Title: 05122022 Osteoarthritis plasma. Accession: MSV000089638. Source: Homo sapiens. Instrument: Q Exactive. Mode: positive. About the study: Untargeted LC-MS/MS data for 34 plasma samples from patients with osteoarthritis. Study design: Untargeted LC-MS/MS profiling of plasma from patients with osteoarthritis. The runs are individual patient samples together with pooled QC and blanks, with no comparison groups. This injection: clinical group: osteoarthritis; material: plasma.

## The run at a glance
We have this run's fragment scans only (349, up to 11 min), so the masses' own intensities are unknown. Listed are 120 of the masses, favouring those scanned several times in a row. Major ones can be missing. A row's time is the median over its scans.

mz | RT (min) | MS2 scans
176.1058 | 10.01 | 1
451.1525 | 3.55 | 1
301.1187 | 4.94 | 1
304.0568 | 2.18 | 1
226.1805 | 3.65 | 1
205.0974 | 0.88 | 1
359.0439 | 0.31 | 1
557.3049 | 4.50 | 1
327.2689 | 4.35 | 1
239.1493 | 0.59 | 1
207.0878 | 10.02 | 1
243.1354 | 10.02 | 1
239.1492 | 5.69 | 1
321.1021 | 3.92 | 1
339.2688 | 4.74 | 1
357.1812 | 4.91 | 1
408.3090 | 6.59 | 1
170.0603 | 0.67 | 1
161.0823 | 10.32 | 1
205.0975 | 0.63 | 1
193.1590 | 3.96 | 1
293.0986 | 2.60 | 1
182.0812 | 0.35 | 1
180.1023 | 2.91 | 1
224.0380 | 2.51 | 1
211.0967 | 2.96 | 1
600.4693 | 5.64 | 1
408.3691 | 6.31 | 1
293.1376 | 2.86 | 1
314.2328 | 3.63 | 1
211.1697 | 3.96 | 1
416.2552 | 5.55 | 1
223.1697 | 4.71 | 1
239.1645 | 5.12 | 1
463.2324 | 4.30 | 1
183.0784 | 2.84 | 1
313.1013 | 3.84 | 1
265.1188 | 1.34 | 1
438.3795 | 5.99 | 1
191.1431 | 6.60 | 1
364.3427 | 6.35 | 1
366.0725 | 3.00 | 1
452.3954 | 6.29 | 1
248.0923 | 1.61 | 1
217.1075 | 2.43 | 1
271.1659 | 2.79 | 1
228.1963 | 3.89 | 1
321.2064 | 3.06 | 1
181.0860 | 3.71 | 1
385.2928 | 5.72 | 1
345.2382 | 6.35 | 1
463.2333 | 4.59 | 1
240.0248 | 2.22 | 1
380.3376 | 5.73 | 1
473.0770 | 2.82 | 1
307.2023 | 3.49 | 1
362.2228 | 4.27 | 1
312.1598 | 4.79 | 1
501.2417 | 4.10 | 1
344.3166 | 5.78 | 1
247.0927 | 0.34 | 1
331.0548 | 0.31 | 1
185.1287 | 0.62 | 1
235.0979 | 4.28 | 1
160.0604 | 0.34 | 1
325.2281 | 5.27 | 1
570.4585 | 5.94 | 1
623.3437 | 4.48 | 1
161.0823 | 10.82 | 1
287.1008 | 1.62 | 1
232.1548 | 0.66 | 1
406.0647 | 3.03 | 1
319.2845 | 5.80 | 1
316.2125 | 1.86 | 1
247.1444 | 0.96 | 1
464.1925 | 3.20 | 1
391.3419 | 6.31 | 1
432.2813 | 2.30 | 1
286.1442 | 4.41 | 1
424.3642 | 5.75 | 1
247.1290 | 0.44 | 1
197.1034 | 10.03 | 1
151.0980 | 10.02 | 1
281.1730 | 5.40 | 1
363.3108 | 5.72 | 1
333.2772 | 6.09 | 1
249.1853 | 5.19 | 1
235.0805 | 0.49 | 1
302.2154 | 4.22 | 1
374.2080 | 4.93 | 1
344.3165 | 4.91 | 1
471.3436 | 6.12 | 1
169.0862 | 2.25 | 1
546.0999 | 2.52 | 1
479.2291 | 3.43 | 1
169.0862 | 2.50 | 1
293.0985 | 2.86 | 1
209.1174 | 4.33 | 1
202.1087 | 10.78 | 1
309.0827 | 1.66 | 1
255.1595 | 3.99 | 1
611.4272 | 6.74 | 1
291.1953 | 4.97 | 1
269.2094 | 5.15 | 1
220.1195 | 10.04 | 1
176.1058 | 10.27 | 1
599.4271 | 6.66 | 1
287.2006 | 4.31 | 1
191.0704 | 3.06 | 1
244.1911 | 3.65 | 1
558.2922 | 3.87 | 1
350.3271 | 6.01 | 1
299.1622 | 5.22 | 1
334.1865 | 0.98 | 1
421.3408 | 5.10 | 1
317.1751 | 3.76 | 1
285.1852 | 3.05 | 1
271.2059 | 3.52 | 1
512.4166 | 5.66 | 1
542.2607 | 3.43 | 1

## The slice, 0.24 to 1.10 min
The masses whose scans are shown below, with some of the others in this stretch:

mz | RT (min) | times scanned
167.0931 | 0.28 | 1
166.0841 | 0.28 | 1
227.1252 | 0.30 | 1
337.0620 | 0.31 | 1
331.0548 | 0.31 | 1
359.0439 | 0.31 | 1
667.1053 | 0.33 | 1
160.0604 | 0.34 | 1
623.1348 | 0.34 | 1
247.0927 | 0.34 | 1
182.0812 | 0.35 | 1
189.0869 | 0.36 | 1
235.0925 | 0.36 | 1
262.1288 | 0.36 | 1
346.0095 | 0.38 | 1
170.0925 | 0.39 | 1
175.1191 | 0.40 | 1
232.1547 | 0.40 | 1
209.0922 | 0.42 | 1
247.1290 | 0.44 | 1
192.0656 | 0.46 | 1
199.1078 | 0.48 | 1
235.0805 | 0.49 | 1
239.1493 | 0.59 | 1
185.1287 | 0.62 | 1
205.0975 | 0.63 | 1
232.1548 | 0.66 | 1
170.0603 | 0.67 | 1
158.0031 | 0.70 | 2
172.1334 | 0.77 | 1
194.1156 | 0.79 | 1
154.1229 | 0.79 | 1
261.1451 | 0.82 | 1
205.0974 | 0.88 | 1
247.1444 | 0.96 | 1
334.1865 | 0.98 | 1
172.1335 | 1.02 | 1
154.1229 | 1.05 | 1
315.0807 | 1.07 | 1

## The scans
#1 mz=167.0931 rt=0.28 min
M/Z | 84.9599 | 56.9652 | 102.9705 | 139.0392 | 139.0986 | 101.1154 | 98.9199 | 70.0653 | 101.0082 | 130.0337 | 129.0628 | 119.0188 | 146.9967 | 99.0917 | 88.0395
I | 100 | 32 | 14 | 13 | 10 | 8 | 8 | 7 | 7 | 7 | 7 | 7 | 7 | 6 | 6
By mass alone: 99.0917 C5H11N2+, 88.0395 C3H6NO2+, 70.0653 C4H8N+.

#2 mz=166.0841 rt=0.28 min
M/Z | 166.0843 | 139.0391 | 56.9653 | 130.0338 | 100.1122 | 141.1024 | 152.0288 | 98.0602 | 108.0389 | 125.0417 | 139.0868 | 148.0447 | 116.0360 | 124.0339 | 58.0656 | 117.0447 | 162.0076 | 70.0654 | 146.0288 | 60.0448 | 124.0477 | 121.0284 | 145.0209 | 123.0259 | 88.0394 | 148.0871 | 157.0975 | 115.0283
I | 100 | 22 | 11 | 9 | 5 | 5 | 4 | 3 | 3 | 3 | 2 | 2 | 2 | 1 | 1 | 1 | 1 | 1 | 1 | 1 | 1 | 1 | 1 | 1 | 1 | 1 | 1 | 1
By mass alone: 98.0602 C5H8NO+, 58.0656 C3H8N+.

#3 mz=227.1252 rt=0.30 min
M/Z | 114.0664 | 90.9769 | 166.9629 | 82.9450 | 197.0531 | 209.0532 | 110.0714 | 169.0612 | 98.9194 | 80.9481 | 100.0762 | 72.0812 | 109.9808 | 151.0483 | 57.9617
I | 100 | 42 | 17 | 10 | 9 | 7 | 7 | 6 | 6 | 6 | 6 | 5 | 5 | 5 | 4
Possibly a dimer of the ion at 114.0664. By mass alone: 169.0612 C7H9N2O3+, 114.0664 C4H8N3O+, 110.0714 C5H8N3+, 72.0812 C4H10N+.

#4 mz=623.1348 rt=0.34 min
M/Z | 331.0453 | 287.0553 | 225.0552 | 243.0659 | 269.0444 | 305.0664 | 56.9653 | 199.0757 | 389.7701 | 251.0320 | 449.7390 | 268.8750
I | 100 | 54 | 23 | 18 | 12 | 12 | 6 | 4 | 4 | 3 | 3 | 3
Tentative formulas, best first: C38H23O9+, score 0.72. The first would be C38H22O9 as [M+H]+. Assuming C38H23O9+: fragments: 331.0453 C16H11O8+, 287.0553 C15H11O6+, 269.0444 C15H9O5+, 243.0659 C14H11O4+, 225.0552 C14H9O3+.

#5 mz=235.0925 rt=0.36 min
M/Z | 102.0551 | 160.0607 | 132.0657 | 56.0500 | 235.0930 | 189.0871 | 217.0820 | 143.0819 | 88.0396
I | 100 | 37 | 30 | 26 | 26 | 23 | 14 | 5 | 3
[M+H]+ of C8H14N2O6, probably Ethylenediaminetriacetic acid, O=C(O)CNCCN(CC(=O)O)CC(=O)O. (p = 0.71). Class: Carboxylic acids and derivatives.
Ranked candidates for C8H14N2O6 [M+H]+:
  Ethylenediaminetriacetic acid, O=C(O)CNCCN(CC(=O)O)CC(=O)O, p=71%
  other, p=29%
Peak assignments:
  m/z 235.0930 C8H15N2O6+ precursor
  m/z 217.0820 C8H13N2O5+ (loss of H2O)
  m/z 189.0871 C7H13N2O4+ (loss of CH2O2)
  m/z 160.0607 C6H10NO4+ (loss of C2H5NO2)
  m/z 143.0819 C6H11N2O2+ (loss of C2H4O4)
  m/z 132.0657 C5H10NO3+
  m/z 102.0551 C4H8NO2+
  m/z 56.0500 C3H6N+

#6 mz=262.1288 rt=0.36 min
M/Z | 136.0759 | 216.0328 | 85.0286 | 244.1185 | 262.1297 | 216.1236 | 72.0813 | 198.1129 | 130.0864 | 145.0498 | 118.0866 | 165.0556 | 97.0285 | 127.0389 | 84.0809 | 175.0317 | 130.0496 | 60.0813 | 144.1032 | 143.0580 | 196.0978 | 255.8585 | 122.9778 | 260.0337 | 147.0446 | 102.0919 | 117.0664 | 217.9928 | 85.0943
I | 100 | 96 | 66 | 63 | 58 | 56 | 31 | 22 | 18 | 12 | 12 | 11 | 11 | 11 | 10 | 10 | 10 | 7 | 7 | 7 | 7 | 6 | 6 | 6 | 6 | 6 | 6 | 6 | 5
C11H20NO6+; most likely C11H19NO6 as [M+H]+. No structure assigned. (p = 0.70).
Peak assignments:
  m/z 262.1297 C11H20NO6+ precursor
  m/z 244.1185 C11H18NO5+ (loss of H2O)
  m/z 216.1236 C10H18NO4+ (loss of CH2O2)
  m/z 198.1129 C10H16NO3+ (loss of CH2O2 + H2O)
  m/z 196.0978 C10H14NO3+
  m/z 165.0556 C9H9O3+
  m/z 147.0446 C9H7O2+
  m/z 145.0498 C6H9O4+
  m/z 136.0759 C8H10NO+
  m/z 130.0864 C6H12NO2+
  m/z 130.0496 C5H8NO3+
  m/z 127.0389 C6H7O3+
  m/z 118.0866 C5H12NO2+
  m/z 102.0919 C5H12NO+
  m/z 97.0285 C5H5O2+
  m/z 85.0286 C4H5O2+
  m/z 84.0809 C5H10N+
  m/z 72.0813 C4H10N+
  m/z 60.0813 C3H10N+

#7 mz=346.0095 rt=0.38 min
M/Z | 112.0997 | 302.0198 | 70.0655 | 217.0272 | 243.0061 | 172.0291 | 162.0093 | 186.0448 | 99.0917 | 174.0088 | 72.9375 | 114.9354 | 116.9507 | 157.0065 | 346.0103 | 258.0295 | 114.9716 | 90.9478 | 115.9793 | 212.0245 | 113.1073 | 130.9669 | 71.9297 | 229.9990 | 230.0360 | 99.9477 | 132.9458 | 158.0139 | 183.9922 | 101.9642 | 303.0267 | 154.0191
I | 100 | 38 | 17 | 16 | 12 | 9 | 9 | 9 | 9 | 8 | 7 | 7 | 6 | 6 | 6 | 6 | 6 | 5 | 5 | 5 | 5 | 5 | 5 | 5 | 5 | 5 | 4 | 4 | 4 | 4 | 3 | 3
Neutral losses: CO2 to 302.0198. By mass alone: 113.1073 C6H13N2+, 99.0917 C5H11N2+, 70.0655 C4H8N+. Possible markers: 70.0655 (proline immonium).

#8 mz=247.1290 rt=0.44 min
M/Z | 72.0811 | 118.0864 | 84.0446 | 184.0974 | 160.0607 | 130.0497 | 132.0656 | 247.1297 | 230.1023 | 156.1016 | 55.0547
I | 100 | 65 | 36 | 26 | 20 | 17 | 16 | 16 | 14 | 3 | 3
[M+H]+ of C10H18N2O5, probably gamma-glutamylvaline, CC(C)C(NC(=O)CCC(N)C(=O)O)C(=O)O. (p = 0.70). Class: Carboxylic acids and derivatives.
Ranked candidates for C10H18N2O5 [M+H]+:
  gamma-glutamylvaline, CC(C)C(NC(=O)CCC(N)C(=O)O)C(=O)O, p=70%
  2-amino-5-[[(1S)-1-carboxybutyl]amino]-5-oxopentanoic acid, CCCC(NC(=O)CCC(N)C(=O)O)C(=O)O, p=4%
  other, p=26%
Peak assignments:
  m/z 247.1297 C10H19N2O5+ precursor
  m/z 230.1023 C10H16NO5+ (loss of NH3)
  m/z 184.0974 C9H14NO3+ (loss of CH5NO2)
  m/z 160.0607 C6H10NO4+ (loss of C4H9NO)
  m/z 132.0656 C5H10NO3+
  m/z 130.0497 C5H8NO3+
  m/z 118.0864 C5H12NO2+
  m/z 84.0446 C4H6NO+
  m/z 72.0811 C4H10N+ valine immonium

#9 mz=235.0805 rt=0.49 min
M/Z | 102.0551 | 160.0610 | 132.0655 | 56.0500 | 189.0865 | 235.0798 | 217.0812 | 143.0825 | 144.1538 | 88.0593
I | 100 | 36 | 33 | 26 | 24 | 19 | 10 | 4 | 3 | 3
Tentative formulas, best first: C8H12N4NaO3+, score 0.09. By mass alone: 160.0610 C6H10NO4+, 132.0655 C5H10NO3+, 102.0551 C4H8NO2+, 56.0500 C3H6N+.

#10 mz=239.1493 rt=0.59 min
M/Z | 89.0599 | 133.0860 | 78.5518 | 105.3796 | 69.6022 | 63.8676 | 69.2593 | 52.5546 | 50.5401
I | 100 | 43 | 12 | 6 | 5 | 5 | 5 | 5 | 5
[M+H]+ of C10H22O6, probably pentaethylene glycol, OCCOCCOCCOCCOCCO. This scan alone may not settle the call. (p = 0.83).
Ranked candidates for C10H22O6 [M+H]+:
  pentaethylene glycol, OCCOCCOCCOCCOCCO, p=83%
  other, p=17%
Peak assignments:
  m/z 133.0860 C6H13O3+
  m/z 89.0599 C4H9O2+

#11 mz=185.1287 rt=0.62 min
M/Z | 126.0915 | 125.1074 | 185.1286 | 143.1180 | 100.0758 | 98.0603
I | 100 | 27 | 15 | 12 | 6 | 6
The ion is C9H17N2O2+. (p = 1.00). Class: Pyrrolidines.
Peak assignments:
  m/z 185.1286 C9H17N2O2+ precursor
  m/z 143.1180 C7H15N2O+ (loss of C2H2O)
  m/z 126.0915 C7H12NO+ (loss of C2H5NO)
  m/z 125.1074 C7H13N2+ (loss of C2H4O2)
  m/z 100.0758 C5H10NO+ (loss of C4H7NO)
  m/z 98.0603 C5H8NO+ (loss of C4H9NO)

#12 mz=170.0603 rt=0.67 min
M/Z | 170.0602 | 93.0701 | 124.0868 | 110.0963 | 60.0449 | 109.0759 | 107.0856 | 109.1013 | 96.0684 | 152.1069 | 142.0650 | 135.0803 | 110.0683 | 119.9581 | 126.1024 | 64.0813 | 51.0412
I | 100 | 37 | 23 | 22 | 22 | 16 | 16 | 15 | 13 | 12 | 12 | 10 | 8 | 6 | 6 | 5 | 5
The ion is C11H8NO+. This scan alone may not settle the call.

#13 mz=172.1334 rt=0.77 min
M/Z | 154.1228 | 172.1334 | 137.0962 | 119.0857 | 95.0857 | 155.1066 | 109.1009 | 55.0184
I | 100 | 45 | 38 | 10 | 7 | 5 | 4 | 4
gabapentin, C9H17NO2, [M+H]+, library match (level 2). SMILES NCC1(CC(=O)O)CCCCC1 A positional isomer or stereoisomer could give the same spectrum.
Peak assignments:
  m/z 172.1334 C9H18NO2+ precursor
  m/z 155.1066 C9H15O2+ (loss of NH3)
  m/z 154.1228 C9H16NO+ (loss of H2O)
  m/z 137.0962 C9H13O+ (loss of H2O + NH3)
  m/z 119.0857 C9H11+ (loss of 2 H2O + NH3)
  m/z 109.1009 C8H13+ (loss of CH5NO2)
  m/z 95.0857 C7H11+ (loss of C2H7NO2)
  m/z 55.0184 C3H3O+

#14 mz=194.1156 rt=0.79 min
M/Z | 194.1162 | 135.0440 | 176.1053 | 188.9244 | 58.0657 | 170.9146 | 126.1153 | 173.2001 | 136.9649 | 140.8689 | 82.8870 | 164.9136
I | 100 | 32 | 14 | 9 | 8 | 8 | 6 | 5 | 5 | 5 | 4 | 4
Appears at about the same time as scan 13, and the two masses fit one molecule, C9H17NO2, as [M+H]+ there and [M+Na]+ here. That would make the ion C9H17NNaO2+.

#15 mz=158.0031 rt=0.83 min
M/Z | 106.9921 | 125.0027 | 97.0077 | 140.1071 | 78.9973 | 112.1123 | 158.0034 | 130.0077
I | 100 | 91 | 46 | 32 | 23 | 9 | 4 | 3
No annotation.

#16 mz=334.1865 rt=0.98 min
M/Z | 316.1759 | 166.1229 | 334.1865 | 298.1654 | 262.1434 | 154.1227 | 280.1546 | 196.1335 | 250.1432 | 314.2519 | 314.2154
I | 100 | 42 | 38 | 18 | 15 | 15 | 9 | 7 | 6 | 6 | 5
C15H28NO7+; most likely C15H27NO7 as [M+H]+. No structure assigned. (p = 0.90).
Peak assignments:
  m/z 334.1865 C15H28NO7+ precursor
  m/z 316.1759 C15H26NO6+ (loss of H2O)
  m/z 298.1654 C15H24NO5+ (loss of 2 H2O)
  m/z 280.1546 C15H22NO4+ (loss of 3 H2O)
  m/z 262.1434 C15H20NO3+
  m/z 250.1432 C14H20NO3+
  m/z 196.1335 C11H18NO2+
  m/z 166.1229 C10H16NO+
  m/z 154.1227 C9H16NO+

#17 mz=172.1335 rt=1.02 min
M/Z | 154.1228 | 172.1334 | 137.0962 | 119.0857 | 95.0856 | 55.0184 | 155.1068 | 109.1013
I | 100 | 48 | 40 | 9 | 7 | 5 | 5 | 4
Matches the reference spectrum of gabapentin. Formula C9H17NO2, ion [M+H]+, structure NCC1(CC(=O)O)CCCCC1. No standard was run, so an isomer is possible. Class: Carboxylic acids and derivatives.
Peak assignments:
  m/z 172.1334 C9H18NO2+ precursor
  m/z 155.1068 C9H15O2+ (loss of NH3)
  m/z 154.1228 C9H16NO+ (loss of H2O)
  m/z 137.0962 C9H13O+ (loss of H2O + NH3)
  m/z 119.0857 C9H11+ (loss of 2 H2O + NH3)
  m/z 109.1013 C8H13+ (loss of CH5NO2)
  m/z 95.0856 C7H11+ (loss of C2H7NO2)
  m/z 55.0184 C3H3O+

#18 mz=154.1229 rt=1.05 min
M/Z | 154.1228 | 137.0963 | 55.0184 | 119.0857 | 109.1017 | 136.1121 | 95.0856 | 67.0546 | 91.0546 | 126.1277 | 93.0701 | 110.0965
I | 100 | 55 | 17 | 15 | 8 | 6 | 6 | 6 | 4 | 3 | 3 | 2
Appears at about the same time as scan 17, and the two masses fit one molecule, C9H17NO2, as [M+H]+ there and [M+H-H2O]+ here. So this ion is probably C9H16NO+.
Peak assignments:
  m/z 154.1228 C9H16NO+ precursor
  m/z 137.0963 C9H13O+ (loss of NH3)
  m/z 136.1121 C9H14N+ (loss of H2O)
  m/z 126.1277 C8H16N+ (loss of CO)
  m/z 119.0857 C9H11+ (loss of H2O + NH3)
  m/z 109.1017 C8H13+ (loss of CH3NO)
  m/z 95.0856 C7H11+ (loss of C2H5NO)
  m/z 93.0701 C7H9+ (loss of C2H7NO)
  m/z 91.0546 C7H7+
  m/z 67.0546 C5H7+ (loss of C4H9NO)
  m/z 55.0184 C3H3O+ (loss of C6H13N)

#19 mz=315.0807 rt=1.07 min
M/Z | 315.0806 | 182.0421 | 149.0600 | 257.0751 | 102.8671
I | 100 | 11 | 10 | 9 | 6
EDTA, O=C(O)CN(CCN(CC(=O)O)CC(=O)O)CC(=O)O; C10H16N2O8, [M+Na]+. No standard was run. (p = 0.94).
Ranked candidates for C10H16N2O8 [M+Na]+:
  EDTA, O=C(O)CN(CCN(CC(=O)O)CC(=O)O)CC(=O)O, p=94%
  other, p=6%
Peak assignments:
  m/z 315.0806 C10H16N2NaO8+ precursor
  m/z 257.0751 C8H14N2NaO6+ (loss of C2H2O2)
  m/z 182.0421 C6H9NNaO4+
  m/z 149.0600 C9H9O2+

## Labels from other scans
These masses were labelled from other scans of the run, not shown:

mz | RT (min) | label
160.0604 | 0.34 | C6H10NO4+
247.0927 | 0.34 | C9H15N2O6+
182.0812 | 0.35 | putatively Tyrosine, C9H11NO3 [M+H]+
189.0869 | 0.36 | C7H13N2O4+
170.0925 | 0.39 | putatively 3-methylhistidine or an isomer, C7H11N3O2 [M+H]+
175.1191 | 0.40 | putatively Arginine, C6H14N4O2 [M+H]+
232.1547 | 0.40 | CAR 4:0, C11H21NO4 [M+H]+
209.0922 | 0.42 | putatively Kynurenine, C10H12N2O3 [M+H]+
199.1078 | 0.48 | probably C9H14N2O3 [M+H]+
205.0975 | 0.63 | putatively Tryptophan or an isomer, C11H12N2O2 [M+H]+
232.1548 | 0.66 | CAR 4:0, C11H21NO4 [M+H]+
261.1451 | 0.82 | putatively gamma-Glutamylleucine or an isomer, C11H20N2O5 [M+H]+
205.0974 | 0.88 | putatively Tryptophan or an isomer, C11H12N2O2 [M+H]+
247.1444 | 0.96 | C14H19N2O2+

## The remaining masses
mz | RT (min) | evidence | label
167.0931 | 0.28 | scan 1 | no label
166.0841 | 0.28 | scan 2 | no label
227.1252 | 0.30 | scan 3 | no label
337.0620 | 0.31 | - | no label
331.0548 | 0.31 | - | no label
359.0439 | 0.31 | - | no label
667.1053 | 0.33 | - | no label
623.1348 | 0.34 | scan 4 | no label
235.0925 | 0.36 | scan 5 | likely Ethylenediaminetriacetic acid, C8H14N2O6 [M+H]+
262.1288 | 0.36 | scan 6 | probably C11H19NO6 [M+H]+
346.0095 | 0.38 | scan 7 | no label
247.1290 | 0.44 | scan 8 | likely gamma-glutamylvaline, C10H18N2O5 [M+H]+
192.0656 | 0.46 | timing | probably [M+H-NH3]+ of the molecule that gives 209.0922 (putatively Kynurenine)
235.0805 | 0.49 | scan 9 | no label
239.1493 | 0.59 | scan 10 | likely pentaethylene glycol, C10H22O6 [M+H]+, usually a lab contaminant
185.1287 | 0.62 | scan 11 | C9H17N2O2+
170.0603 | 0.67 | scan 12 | probably C11H8NO+
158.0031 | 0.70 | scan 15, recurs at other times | no label (perhaps background, or a peak's tail)
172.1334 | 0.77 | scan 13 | putatively gabapentin, C9H17NO2 [M+H]+
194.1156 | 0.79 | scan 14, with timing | probably [M+Na]+ of the molecule that gives 172.1334 (putatively gabapentin)
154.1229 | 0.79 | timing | probably [M+H-H2O]+ of the molecule that gives 172.1334 (putatively gabapentin)
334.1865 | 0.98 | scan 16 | probably C15H27NO7 [M+H]+
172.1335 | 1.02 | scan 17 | putatively gabapentin, C9H17NO2 [M+H]+
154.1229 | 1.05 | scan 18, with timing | probably [M+H-H2O]+ of the molecule that gives 172.1335 (putatively gabapentin)
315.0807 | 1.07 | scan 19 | EDTA, C10H16N2O8 [M+Na]+, usually a lab contaminant

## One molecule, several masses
- At 0.42 min, 2 masses probably come from one molecule, putatively Kynurenine (C10H12N2O3): 209.0922 [M+H]+ and 192.0656 [M+H-NH3]+.
- At 0.77 min, 3 masses probably come from one molecule, putatively gabapentin (C9H17NO2): 172.1334 [M+H]+, 194.1156 [M+Na]+ and 154.1229 [M+H-H2O]+.
- At 1.02 min, 2 masses probably come from one molecule, putatively gabapentin (C9H17NO2): 172.1335 [M+H]+ and 154.1229 [M+H-H2O]+.